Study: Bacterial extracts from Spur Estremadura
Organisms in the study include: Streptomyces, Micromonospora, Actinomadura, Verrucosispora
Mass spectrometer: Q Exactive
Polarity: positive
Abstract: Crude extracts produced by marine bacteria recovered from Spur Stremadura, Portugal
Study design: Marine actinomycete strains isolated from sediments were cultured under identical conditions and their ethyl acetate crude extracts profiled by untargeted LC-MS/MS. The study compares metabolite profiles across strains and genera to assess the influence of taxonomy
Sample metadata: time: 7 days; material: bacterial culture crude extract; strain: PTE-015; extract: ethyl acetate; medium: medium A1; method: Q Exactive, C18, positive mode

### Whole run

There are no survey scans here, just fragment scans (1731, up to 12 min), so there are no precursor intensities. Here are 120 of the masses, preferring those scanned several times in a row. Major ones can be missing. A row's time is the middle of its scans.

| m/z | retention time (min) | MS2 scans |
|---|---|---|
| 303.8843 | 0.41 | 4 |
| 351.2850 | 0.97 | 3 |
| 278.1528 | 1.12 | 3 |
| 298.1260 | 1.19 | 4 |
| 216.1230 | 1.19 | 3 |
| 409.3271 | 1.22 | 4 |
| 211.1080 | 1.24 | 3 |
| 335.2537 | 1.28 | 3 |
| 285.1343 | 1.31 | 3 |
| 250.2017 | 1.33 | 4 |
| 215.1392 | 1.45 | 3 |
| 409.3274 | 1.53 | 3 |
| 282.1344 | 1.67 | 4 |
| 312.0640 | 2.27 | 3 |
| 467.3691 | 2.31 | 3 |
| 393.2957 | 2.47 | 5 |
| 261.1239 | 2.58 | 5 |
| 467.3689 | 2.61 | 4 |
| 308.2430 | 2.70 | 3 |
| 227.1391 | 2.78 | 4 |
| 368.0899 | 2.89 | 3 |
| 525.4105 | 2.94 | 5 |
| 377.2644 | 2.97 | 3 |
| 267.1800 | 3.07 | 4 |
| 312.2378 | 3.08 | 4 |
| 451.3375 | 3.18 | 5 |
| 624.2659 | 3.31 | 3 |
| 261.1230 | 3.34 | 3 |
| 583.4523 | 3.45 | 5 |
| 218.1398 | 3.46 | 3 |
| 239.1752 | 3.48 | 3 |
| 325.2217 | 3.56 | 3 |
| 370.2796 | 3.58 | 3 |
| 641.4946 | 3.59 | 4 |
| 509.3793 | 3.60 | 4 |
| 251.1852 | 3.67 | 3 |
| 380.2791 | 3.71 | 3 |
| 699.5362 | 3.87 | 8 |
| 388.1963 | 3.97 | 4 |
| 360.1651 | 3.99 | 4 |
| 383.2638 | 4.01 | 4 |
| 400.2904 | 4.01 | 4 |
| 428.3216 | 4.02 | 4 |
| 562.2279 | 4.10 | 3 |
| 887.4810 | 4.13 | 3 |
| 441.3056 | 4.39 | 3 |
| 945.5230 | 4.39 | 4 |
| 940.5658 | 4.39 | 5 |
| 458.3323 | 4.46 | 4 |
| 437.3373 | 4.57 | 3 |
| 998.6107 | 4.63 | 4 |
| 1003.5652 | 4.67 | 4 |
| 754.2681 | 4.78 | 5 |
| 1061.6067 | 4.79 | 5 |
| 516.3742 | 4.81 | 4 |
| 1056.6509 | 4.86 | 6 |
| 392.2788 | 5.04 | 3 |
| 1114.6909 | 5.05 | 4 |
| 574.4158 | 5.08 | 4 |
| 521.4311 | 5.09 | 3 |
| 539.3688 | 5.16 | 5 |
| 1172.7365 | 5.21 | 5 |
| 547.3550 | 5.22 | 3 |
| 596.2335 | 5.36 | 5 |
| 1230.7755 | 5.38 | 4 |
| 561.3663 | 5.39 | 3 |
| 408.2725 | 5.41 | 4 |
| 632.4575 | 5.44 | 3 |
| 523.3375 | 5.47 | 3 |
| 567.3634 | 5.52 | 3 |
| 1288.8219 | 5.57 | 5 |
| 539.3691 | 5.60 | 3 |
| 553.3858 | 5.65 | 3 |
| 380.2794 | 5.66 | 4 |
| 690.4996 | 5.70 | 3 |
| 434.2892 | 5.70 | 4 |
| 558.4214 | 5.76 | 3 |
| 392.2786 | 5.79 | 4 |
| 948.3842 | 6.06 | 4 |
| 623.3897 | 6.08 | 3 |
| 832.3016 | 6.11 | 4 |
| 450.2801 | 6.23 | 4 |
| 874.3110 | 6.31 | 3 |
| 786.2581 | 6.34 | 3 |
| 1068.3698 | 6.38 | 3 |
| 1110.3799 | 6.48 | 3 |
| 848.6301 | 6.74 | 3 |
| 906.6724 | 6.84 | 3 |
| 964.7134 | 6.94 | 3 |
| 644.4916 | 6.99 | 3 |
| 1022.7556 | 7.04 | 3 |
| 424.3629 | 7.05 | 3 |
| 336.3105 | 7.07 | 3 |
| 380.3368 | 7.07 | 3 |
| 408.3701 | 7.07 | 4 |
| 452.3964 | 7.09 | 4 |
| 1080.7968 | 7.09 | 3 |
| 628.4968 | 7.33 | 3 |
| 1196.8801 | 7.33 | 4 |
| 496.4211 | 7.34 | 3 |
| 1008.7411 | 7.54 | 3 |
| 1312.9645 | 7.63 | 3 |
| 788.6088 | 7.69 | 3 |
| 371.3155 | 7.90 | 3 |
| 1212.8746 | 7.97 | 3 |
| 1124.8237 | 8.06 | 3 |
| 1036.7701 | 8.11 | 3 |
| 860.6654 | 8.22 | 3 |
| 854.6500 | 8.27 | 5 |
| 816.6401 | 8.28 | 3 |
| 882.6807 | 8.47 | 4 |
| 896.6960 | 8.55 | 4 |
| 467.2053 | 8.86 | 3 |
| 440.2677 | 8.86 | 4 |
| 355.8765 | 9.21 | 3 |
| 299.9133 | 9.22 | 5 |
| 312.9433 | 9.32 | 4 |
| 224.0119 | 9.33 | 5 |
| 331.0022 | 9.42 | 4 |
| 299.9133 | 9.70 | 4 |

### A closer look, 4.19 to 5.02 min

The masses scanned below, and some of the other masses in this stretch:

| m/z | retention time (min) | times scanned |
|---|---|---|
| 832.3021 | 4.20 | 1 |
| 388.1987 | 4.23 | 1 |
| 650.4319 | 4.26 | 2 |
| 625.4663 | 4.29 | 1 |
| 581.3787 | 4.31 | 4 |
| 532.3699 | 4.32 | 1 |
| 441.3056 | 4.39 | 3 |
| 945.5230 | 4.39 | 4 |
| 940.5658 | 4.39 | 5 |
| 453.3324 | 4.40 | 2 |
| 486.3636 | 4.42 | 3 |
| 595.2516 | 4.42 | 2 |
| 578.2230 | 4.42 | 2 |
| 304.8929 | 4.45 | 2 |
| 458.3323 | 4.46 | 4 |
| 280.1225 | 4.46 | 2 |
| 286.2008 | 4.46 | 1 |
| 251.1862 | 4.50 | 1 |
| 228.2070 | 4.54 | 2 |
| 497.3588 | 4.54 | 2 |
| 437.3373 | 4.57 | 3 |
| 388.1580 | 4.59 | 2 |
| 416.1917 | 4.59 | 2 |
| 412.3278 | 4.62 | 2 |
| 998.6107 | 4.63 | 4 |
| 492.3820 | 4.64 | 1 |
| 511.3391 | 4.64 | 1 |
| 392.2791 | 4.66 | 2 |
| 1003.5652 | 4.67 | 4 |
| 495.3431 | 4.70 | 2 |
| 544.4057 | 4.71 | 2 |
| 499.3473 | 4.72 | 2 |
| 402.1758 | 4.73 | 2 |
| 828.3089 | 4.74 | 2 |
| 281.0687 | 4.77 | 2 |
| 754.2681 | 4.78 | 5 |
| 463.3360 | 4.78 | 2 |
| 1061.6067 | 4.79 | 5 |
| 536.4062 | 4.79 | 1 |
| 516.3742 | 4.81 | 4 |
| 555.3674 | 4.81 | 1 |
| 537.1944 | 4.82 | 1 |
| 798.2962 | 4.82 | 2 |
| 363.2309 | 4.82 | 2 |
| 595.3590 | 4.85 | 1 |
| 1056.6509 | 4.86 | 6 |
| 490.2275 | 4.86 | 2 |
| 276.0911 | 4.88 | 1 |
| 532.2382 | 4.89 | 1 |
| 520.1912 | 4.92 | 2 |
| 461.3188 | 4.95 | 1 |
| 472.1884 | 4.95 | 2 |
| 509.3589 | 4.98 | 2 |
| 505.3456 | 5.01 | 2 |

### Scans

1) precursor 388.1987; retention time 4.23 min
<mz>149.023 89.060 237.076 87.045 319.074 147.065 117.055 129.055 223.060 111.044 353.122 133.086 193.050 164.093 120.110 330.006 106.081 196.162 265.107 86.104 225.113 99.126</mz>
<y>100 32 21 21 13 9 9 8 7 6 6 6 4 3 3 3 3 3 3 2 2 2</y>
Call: C18H30NO8+; most likely C18H26O8 as [M+NH4]+. No structure assigned. (p = 0.73).
Peak assignments:
m/z 87.045 C4H7O2+
m/z 89.060 C4H9O2+
m/z 111.044 C6H7O2+
m/z 117.055 C5H9O3+
m/z 129.055 C6H9O3+
m/z 133.086 C6H13O3+
m/z 147.065 C6H11O4+
m/z 149.023 C8H5O3+
m/z 193.050 C10H9O4+

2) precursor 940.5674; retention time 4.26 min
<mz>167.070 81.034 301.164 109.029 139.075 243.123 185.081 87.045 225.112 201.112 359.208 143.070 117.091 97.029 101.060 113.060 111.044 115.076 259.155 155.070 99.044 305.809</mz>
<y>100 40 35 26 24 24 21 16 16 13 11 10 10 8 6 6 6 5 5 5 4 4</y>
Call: Low-mass fragments fit 101.060 C5H9O2+, 97.029 C5H5O2+, 87.045 C4H7O2+, 81.034 C5H5O+.

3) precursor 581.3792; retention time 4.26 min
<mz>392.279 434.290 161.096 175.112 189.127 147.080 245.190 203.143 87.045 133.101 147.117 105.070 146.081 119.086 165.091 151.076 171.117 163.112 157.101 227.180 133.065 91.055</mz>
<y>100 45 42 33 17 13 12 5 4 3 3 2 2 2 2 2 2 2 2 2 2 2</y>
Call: Candidate ion formulas, none certain: C31H53N2O8+, score 0.13.

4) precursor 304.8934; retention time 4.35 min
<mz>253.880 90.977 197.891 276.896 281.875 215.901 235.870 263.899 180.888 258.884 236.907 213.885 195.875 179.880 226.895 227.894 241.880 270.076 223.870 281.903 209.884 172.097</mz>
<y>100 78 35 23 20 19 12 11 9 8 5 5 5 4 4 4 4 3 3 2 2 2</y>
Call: Reads as inorganic or metal-containing ion. (p = 0.80)

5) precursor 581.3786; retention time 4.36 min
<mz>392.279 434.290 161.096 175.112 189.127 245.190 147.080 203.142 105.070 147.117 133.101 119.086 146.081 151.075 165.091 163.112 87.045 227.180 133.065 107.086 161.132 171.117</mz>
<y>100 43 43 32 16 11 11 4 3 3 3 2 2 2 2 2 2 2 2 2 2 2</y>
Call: Candidate ion formulas, none certain: C31H53N2O8+, score 0.10.

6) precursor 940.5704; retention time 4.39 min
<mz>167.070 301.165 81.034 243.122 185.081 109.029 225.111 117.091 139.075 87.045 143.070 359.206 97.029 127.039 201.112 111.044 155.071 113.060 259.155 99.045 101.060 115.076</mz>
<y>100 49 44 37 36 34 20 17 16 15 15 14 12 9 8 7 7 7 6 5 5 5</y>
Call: Low-mass fragments fit 155.071 C8H11O3+, 115.076 C6H11O2+, 113.060 C6H9O2+, 111.044 C6H7O2+, 101.060 C5H9O2+, 99.045 C5H7O2+, 97.029 C5H5O2+, 87.045 C4H7O2+, 81.034 C5H5O+.

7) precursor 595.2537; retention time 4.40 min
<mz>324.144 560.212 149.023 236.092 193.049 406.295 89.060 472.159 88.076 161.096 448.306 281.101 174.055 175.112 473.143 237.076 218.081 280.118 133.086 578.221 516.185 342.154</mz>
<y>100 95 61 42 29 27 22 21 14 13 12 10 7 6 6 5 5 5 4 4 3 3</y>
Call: Low-mass fragments fit 89.060 C4H9O2+, 88.076 C4H10NO+. Possible markers: 89.060 (polyethylene glycol unit).

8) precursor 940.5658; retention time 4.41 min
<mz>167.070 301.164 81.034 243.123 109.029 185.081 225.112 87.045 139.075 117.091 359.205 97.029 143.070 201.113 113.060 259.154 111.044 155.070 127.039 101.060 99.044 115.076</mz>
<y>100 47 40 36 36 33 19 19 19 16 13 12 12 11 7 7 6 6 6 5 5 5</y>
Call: Low-mass fragments fit 111.044 C6H7O2+, 101.060 C5H9O2+, 97.029 C5H5O2+, 87.045 C4H7O2+, 81.034 C5H5O+.

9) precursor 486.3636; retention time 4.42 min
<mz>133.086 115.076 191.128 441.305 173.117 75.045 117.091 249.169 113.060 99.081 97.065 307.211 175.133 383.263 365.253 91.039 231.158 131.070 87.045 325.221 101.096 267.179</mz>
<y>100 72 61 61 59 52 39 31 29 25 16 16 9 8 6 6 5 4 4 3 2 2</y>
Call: Best ion formula, uncertain: C23H52NO9+. (p = 0.65).
Peak assignments:
m/z 75.045 C3H7O2+
m/z 91.039 C3H7O3+
m/z 97.065 C6H9O+
m/z 99.081 C6H11O+
m/z 113.060 C6H9O2+
m/z 115.076 C6H11O2+
m/z 117.091 C6H13O2+
m/z 131.070 C6H11O3+
m/z 133.086 C6H13O3+
m/z 173.117 C9H17O3+
m/z 175.133 C9H19O3+
m/z 191.128 C9H19O4+
m/z 231.158 C12H23O4+
m/z 249.169 C12H25O5+
m/z 383.263 C18H39O8+ loss of C5H13NO
m/z 441.305 C21H45O9+ loss of C2H7N

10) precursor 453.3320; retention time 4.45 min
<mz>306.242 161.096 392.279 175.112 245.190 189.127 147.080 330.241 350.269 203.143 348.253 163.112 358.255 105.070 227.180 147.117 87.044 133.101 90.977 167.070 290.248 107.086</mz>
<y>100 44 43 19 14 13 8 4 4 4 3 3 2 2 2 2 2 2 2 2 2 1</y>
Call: Candidate ion formulas, none certain: C25H45N2O5+, score 0.63. If C25H45N2O5+: fragments: 392.279 C23H38NO4+, 306.242 C19H32NO2+, 245.190 C17H25O+, 189.127 C13H17O+, 175.112 C12H15O+, 161.096 C11H13O+, 147.080 C10H11O+.

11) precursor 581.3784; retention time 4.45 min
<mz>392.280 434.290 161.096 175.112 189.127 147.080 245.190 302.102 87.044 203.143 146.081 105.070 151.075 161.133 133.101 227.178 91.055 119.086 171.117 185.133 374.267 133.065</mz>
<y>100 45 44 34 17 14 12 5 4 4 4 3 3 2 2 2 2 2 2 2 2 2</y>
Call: Candidate ion formulas, none certain: C31H53N2O8+, score 0.10.

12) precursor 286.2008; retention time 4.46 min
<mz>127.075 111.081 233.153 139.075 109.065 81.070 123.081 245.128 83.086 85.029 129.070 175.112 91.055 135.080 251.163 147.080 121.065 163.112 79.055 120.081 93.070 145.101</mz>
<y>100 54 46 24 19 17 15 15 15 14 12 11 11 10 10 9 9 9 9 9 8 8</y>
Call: C15H28NO4+; most likely C15H24O4 as [M+NH4]+. No structure assigned. (p = 0.99).
Peak assignments:
m/z 79.055 C6H7+
m/z 81.070 C6H9+
m/z 83.086 C6H11+
m/z 85.029 C4H5O2+
m/z 91.055 C7H7+
m/z 93.070 C7H9+ loss of C8H19NO4
m/z 109.065 C7H9O+ loss of C8H19NO3
m/z 111.081 C7H11O+ loss of C8H17NO3
m/z 121.065 C8H9O+
m/z 123.081 C8H11O+ loss of C7H17NO3
m/z 127.075 C7H11O2+ loss of C8H17NO2
m/z 129.070 C10H9+
m/z 135.080 C9H11O+
m/z 139.075 C8H11O2+ loss of C7H17NO2
m/z 145.101 C11H13+
m/z 147.080 C10H11O+
m/z 175.112 C12H15O+
m/z 233.153 C15H21O2+ loss of 2 H2O + NH3
m/z 251.163 C15H23O3+ loss of H2O + NH3

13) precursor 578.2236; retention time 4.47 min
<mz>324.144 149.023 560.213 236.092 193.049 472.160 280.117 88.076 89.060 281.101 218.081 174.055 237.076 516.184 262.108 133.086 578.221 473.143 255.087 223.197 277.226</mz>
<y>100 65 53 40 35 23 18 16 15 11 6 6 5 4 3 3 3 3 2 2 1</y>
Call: C28H36NO12+; most likely C28H35NO12 as [M+H]+. No structure assigned. (p = 0.98). Class: Benzene and substituted derivatives.
Peak assignments:
m/z 88.076 C4H10NO+
m/z 89.060 C4H9O2+
m/z 149.023 C8H5O3+
m/z 174.055 C10H8NO2+
m/z 193.049 C10H9O4+
m/z 218.081 C12H12NO3+
m/z 236.092 C12H14NO4+
m/z 237.076 C12H13O5+
m/z 280.117 C14H18NO5+
m/z 281.101 C14H17O6+
m/z 324.144 C16H22NO6+
m/z 472.160 C24H26NO9+ loss of C4H10O3
m/z 516.184 C26H30NO10+ loss of C2H6O2
m/z 560.213 C28H34NO11+ loss of H2O
m/z 578.221 C28H36NO12+ precursor

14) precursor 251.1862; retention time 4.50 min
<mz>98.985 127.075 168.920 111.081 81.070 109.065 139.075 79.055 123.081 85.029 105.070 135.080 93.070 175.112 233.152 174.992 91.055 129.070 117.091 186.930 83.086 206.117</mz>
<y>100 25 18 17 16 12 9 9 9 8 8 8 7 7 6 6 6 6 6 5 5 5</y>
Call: Best ion formula, uncertain: C12H27O5+. This spectrum alone may not be enough to confirm it. Some main peaks are unassigned, so the spectrum may be mixed.

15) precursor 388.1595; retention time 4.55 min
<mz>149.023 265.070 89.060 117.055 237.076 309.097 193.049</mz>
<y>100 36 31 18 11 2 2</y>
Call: C17H26NO9+; most likely C17H22O9 as [M+NH4]+. No structure assigned. (p = 0.98). Class: Benzene and substituted derivatives.
Peak assignments:
m/z 89.060 C4H9O2+
m/z 117.055 C5H9O3+
m/z 149.023 C8H5O3+
m/z 237.076 C12H13O5+ loss of C5H13NO4

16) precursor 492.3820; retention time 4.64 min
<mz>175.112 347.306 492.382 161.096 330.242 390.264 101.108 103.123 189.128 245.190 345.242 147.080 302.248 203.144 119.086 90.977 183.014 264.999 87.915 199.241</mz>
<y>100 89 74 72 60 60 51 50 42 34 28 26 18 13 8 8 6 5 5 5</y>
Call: Low-mass fragments fit 119.086 C9H11+, 103.123 C5H15N2+, 101.108 C5H13N2+.

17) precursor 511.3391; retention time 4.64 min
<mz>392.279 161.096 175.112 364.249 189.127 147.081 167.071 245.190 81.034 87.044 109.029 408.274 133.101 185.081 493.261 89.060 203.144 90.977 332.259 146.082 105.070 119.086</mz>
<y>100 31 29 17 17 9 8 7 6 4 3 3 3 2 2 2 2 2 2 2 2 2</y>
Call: Best ion formula, uncertain: C27H47N2O7+. (p = 0.51).
Peak assignments:
m/z 81.034 C5H5O+
m/z 147.081 C10H11O+
m/z 161.096 C11H13O+
m/z 167.071 C9H11O3+
m/z 175.112 C12H15O+
m/z 189.127 C13H17O+
m/z 245.190 C17H25O+
m/z 364.249 C21H34NO4+ loss of C6H13NO3
m/z 392.279 C23H38NO4+ loss of C4H9NO3

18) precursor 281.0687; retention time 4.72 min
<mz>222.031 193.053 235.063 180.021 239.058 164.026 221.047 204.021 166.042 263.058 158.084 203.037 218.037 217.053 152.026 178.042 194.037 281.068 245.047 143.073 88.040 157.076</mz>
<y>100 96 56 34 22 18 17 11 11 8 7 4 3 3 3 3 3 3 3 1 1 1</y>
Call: Tentatively 2-acetamido-3-(6-chloro-1H-indol-3-yl)propanoic acid, CC(=O)NC(Cc1c[nH]c2cc(Cl)ccc12)C(=O)O or a related isomer (C13H13ClN2O3, [M+H]+). (p = 0.50). Class: Carboxylic acids and derivatives.
Peak assignments:
m/z 164.026 C9H7ClN+ loss of C4H7NO3
m/z 166.042 C9H9ClN+ loss of C4H5NO3
m/z 180.021 C9H7ClNO+ loss of C4H7NO2
m/z 193.053 C10H10ClN2+ loss of C3H4O3
m/z 203.037 C11H8ClN2+ loss of C2H6O3
m/z 204.021 C11H7ClNO+ loss of C2H7NO2
m/z 221.047 C11H10ClN2O+ loss of C2H4O2
m/z 222.031 C11H9ClNO2+ loss of C2H5NO
m/z 235.063 C12H12ClN2O+ loss of CH2O2
m/z 239.058 C11H12ClN2O2+ loss of C2H2O
m/z 263.058 C13H12ClN2O2+ loss of H2O
m/z 281.068 C13H14ClN2O3+ precursor

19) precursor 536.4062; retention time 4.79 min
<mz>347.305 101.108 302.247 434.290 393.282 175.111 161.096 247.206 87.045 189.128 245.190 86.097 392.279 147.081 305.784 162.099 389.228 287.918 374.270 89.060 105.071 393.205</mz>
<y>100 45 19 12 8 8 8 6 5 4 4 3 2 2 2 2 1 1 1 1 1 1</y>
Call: Best ion formula, uncertain: C30H54N3O5+. (p = 0.51).
Peak assignments:
m/z 87.045 C4H7O2+
m/z 101.108 C5H13N2+
m/z 161.096 C11H13O+
m/z 175.111 C12H15O+
m/z 189.128 C13H17O+
m/z 247.206 C17H27O+
m/z 302.247 C20H32NO+
m/z 347.305 C22H39N2O+ loss of C8H15NO4
m/z 434.290 C25H40NO5+ loss of C5H14N2

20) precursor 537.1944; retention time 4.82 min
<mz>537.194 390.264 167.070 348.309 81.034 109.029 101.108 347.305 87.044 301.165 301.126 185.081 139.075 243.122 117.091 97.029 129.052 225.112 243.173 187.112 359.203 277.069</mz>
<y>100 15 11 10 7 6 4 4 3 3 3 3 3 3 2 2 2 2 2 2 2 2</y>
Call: C24H34NaO12+; most likely C24H34O12 as [M+Na]+. No structure assigned. Another ion of the same compound would help confirm this. (p = 0.86).
Peak assignments:
m/z 81.034 C5H5O+
m/z 87.044 C4H7O2+
m/z 97.029 C5H5O2+
m/z 109.029 C6H5O2+
m/z 117.091 C6H13O2+
m/z 129.052 C4H10NaO3+
m/z 139.075 C8H11O2+
m/z 167.070 C9H11O3+
m/z 185.081 C9H13O4+
m/z 187.112 C13H15O+
m/z 225.112 C12H17O4+
m/z 243.122 C12H19O5+
m/z 277.069 C12H14NaO6+
m/z 301.126 C12H22NaO7+
m/z 301.165 C15H25O6+
m/z 537.194 C24H34NaO12+ precursor

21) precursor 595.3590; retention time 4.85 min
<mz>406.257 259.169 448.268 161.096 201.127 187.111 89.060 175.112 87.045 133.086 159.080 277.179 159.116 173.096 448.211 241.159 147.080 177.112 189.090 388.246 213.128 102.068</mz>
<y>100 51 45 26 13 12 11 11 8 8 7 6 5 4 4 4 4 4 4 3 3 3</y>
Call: Low-mass fragments fit 159.116 C12H15+, 89.060 C4H9O2+, 87.045 C4H7O2+. Candidate ion formulas, none certain: C29H56O10P+, score 0.18; C31H51N2O9+, score 0.08.

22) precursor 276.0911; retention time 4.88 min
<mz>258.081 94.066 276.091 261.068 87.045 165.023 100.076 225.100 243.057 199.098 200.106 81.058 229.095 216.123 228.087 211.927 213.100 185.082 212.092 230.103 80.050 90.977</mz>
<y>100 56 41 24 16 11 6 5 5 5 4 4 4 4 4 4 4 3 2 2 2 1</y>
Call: Mass differences fit H2O to 258.081. Low-mass fragments fit 94.066 C6H8N+, 87.045 C4H7O2+. Candidate ion formulas, none certain: C11H18NO5S+, score 0.13.

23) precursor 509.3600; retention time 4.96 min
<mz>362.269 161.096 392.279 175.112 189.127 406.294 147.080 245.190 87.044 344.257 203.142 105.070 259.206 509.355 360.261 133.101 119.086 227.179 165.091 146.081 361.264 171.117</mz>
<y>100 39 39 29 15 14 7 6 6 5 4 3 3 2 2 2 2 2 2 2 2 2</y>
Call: Low-mass fragments fit 87.044 C4H7O2+. Candidate ion formulas, none certain: C26H54O7P+, score 0.31; C28H49N2O6+, score 0.12.

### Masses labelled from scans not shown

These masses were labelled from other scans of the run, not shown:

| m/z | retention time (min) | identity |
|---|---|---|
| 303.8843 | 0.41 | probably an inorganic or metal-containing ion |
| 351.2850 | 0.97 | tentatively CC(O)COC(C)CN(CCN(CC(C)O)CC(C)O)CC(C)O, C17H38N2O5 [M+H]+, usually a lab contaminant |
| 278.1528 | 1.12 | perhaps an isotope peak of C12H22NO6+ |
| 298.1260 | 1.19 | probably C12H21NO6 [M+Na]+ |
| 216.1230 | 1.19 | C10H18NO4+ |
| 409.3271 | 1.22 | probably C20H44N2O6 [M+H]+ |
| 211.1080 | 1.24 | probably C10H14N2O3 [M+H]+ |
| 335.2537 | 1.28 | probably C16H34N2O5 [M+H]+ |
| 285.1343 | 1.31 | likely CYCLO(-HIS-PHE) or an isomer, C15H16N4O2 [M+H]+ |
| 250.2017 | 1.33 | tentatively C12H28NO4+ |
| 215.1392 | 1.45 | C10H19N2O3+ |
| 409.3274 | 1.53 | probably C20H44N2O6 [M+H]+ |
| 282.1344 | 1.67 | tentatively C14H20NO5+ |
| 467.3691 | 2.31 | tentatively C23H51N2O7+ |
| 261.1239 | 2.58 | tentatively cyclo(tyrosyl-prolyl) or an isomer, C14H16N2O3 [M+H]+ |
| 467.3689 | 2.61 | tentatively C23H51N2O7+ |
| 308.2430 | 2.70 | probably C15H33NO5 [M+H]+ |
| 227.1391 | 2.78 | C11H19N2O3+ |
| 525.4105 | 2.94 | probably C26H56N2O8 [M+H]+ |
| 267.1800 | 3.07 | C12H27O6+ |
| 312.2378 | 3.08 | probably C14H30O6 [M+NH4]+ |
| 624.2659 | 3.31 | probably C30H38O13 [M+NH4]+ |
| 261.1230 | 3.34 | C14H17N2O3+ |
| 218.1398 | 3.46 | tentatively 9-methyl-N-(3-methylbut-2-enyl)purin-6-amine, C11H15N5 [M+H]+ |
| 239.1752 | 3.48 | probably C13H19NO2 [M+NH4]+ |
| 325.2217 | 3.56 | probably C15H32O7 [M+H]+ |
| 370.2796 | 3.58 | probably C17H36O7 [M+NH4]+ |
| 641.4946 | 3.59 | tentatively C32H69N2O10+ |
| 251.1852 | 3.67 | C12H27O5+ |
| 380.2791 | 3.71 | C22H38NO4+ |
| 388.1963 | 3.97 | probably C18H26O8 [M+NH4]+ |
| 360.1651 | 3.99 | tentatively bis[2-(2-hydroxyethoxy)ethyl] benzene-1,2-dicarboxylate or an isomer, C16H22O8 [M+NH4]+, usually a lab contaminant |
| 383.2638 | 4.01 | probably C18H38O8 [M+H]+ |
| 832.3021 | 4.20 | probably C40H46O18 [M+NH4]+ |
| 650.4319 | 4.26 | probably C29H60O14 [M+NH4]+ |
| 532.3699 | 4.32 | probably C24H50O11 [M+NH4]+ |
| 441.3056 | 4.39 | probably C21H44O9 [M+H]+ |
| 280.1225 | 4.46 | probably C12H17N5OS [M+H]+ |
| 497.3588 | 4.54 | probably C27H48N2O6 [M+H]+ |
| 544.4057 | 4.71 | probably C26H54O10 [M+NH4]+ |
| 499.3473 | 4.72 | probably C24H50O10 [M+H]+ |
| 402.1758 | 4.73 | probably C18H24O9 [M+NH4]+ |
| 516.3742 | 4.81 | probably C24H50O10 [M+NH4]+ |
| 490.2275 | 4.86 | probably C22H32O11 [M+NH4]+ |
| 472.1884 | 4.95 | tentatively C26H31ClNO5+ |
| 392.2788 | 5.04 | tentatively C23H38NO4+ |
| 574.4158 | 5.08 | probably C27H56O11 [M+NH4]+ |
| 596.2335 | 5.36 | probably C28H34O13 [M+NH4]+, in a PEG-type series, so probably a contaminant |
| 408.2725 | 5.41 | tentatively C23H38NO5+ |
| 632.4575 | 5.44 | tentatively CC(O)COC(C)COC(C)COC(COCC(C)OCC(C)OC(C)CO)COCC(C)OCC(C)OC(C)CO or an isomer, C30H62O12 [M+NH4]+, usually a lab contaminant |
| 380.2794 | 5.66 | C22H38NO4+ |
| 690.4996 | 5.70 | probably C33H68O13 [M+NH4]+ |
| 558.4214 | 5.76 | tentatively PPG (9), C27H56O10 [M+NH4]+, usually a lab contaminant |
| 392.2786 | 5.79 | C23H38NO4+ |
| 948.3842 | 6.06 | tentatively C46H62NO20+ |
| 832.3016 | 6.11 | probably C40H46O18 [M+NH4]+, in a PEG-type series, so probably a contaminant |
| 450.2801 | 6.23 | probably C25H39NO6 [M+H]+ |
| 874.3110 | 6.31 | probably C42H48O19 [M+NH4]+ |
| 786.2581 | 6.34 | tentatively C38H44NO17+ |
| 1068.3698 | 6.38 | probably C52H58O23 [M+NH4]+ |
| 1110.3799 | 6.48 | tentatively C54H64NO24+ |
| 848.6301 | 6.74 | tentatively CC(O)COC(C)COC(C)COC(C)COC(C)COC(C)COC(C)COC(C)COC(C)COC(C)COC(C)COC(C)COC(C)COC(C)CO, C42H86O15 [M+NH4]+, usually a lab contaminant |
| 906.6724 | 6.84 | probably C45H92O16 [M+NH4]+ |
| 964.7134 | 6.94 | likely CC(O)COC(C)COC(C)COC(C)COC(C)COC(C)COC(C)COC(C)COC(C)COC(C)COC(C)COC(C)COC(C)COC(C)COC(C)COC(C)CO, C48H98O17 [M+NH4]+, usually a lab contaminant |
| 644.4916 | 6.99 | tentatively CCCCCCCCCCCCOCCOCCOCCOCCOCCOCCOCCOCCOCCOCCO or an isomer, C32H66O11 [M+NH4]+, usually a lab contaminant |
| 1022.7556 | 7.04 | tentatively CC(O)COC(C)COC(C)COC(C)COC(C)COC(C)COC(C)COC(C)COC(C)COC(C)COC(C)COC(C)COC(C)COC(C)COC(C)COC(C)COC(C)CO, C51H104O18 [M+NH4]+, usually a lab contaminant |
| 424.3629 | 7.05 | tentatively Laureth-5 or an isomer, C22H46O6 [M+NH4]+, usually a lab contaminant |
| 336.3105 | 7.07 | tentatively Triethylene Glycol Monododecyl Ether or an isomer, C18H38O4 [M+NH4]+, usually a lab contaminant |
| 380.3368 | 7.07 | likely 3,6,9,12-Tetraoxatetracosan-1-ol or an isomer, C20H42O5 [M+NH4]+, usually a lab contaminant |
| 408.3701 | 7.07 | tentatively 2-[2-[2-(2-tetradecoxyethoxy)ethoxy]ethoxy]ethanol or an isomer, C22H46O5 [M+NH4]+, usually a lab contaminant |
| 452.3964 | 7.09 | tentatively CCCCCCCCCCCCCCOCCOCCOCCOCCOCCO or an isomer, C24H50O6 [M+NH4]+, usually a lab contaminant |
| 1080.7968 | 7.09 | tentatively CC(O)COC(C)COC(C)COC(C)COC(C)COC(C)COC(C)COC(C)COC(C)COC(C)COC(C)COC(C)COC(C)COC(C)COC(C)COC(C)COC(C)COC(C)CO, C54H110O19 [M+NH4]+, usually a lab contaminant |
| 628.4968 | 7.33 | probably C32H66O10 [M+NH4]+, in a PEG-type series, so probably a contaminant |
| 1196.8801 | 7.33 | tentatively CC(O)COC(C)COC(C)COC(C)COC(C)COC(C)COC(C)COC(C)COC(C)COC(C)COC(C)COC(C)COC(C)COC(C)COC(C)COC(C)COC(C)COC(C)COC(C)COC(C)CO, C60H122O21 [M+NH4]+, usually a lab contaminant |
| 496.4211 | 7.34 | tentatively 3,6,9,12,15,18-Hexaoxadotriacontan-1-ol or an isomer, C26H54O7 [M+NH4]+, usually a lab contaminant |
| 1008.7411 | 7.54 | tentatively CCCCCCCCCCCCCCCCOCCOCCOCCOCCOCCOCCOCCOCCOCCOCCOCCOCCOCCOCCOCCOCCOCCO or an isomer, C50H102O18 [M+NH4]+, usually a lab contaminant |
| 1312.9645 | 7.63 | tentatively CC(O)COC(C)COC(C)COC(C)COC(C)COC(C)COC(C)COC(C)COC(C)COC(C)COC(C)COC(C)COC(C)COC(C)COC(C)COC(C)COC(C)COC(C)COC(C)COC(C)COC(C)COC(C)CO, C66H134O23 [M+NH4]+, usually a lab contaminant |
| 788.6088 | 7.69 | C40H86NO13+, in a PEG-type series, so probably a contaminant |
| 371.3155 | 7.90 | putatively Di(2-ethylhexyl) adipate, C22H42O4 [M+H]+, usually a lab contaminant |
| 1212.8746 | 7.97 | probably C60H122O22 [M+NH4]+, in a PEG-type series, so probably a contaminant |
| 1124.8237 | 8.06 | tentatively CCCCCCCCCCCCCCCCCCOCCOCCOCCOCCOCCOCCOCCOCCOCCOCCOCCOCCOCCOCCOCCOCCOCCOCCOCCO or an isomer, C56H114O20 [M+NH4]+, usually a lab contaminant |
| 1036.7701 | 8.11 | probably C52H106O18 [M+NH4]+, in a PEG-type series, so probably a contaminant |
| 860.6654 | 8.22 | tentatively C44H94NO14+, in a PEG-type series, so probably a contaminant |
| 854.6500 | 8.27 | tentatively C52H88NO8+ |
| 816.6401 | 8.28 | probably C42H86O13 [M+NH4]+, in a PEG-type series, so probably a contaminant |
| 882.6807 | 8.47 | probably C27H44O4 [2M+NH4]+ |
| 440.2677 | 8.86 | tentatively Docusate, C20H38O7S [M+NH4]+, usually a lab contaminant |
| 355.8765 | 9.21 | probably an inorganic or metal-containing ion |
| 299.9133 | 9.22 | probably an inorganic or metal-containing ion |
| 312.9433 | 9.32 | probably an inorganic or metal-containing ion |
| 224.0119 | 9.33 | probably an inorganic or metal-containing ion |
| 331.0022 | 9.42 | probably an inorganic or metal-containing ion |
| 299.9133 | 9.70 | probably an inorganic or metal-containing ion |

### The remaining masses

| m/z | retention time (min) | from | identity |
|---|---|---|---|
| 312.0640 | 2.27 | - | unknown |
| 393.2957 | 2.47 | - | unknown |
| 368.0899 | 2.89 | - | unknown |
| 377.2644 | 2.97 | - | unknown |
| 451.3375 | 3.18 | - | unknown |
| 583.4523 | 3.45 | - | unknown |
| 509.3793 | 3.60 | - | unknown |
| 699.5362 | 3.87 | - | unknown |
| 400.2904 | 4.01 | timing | probably [M+NH4]+ of the molecule that gives 383.2638 (C18H38O8) |
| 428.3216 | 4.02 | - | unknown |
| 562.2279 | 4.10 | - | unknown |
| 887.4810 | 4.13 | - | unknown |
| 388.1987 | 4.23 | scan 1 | probably C18H26O8 [M+NH4]+ |
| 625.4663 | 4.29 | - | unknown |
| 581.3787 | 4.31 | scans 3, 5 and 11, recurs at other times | unknown (perhaps background, or a peak's tail) |
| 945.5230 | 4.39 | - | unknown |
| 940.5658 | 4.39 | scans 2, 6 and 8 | unknown |
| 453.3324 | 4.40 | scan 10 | unknown |
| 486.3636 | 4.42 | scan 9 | tentatively C23H52NO9+ |
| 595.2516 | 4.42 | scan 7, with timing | probably [M+NH4]+ of the molecule that gives 578.2230 (C28H35NO12) |
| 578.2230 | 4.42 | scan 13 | probably C28H35NO12 [M+H]+ |
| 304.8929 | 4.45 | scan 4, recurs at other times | probably an inorganic or metal-containing ion (perhaps background, or a peak's tail) |
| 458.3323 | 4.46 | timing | probably [M+NH4]+ of the molecule that gives 441.3056 (C21H44O9) |
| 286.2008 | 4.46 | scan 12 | probably C15H24O4 [M+NH4]+ |
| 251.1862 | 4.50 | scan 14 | tentatively C12H27O5+ (the spectrum may be mixed) |
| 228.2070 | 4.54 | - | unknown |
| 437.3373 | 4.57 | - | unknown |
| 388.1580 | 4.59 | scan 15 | probably C17H22O9 [M+NH4]+ |
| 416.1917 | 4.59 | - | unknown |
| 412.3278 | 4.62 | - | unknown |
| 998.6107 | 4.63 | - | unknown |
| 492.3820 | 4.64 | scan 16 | unknown |
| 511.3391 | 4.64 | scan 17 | tentatively C27H47N2O7+ |
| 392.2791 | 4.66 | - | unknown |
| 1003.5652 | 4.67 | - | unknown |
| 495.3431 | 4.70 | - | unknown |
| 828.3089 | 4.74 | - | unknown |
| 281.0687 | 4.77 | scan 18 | tentatively 2-acetamido-3-(6-chloro-1H-indol-3-yl)propanoic acid or an isomer, C13H13ClN2O3 [M+H]+ |
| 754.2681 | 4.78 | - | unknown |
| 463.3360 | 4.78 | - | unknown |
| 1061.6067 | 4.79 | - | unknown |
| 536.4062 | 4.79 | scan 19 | tentatively C30H54N3O5+ |
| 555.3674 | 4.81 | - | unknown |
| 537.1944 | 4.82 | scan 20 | probably C24H34O12 [M+Na]+ |
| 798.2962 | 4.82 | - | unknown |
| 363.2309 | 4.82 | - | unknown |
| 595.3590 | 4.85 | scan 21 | unknown |
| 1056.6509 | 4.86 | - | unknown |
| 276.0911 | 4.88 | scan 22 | unknown |
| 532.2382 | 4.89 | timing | probably [M+NH4]+ of the molecule that gives 537.1944 (C24H34O12) |
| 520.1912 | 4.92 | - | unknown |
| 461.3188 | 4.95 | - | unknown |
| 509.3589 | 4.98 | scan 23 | unknown |
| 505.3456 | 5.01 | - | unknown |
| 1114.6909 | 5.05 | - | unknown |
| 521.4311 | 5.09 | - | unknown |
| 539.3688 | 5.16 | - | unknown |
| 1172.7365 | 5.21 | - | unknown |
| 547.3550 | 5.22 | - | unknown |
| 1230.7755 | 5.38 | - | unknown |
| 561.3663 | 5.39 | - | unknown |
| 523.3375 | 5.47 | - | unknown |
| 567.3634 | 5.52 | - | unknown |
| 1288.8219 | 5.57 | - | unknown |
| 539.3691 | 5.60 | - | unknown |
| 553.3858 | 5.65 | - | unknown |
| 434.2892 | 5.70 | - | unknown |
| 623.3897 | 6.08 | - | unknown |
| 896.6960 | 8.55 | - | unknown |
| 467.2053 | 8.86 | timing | probably [M+2Na-H]+ of the molecule that gives 440.2677 (tentatively Docusate), usually a lab contaminant |

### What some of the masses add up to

- At 4.01 min, 2 masses probably come from one molecule, C18H38O8: 383.2638 [M+H]+ and 400.2904 [M+NH4]+.
- At 4.39 min, 2 masses probably come from one molecule, C21H44O9: 441.3056 [M+H]+ and 458.3323 [M+NH4]+.
- At 4.42 min, 2 masses probably come from one molecule, C28H35NO12: 578.2230 [M+H]+ and 595.2516 [M+NH4]+.
- At 4.82 min, 2 masses probably come from one molecule, C24H34O12: 537.1944 [M+Na]+ and 532.2382 [M+NH4]+.
- At 8.86 min, 2 masses probably come from one molecule, tentatively Docusate (C20H38O7S), usually a lab contaminant: 440.2677 [M+NH4]+ and 467.2053 [M+2Na-H]+.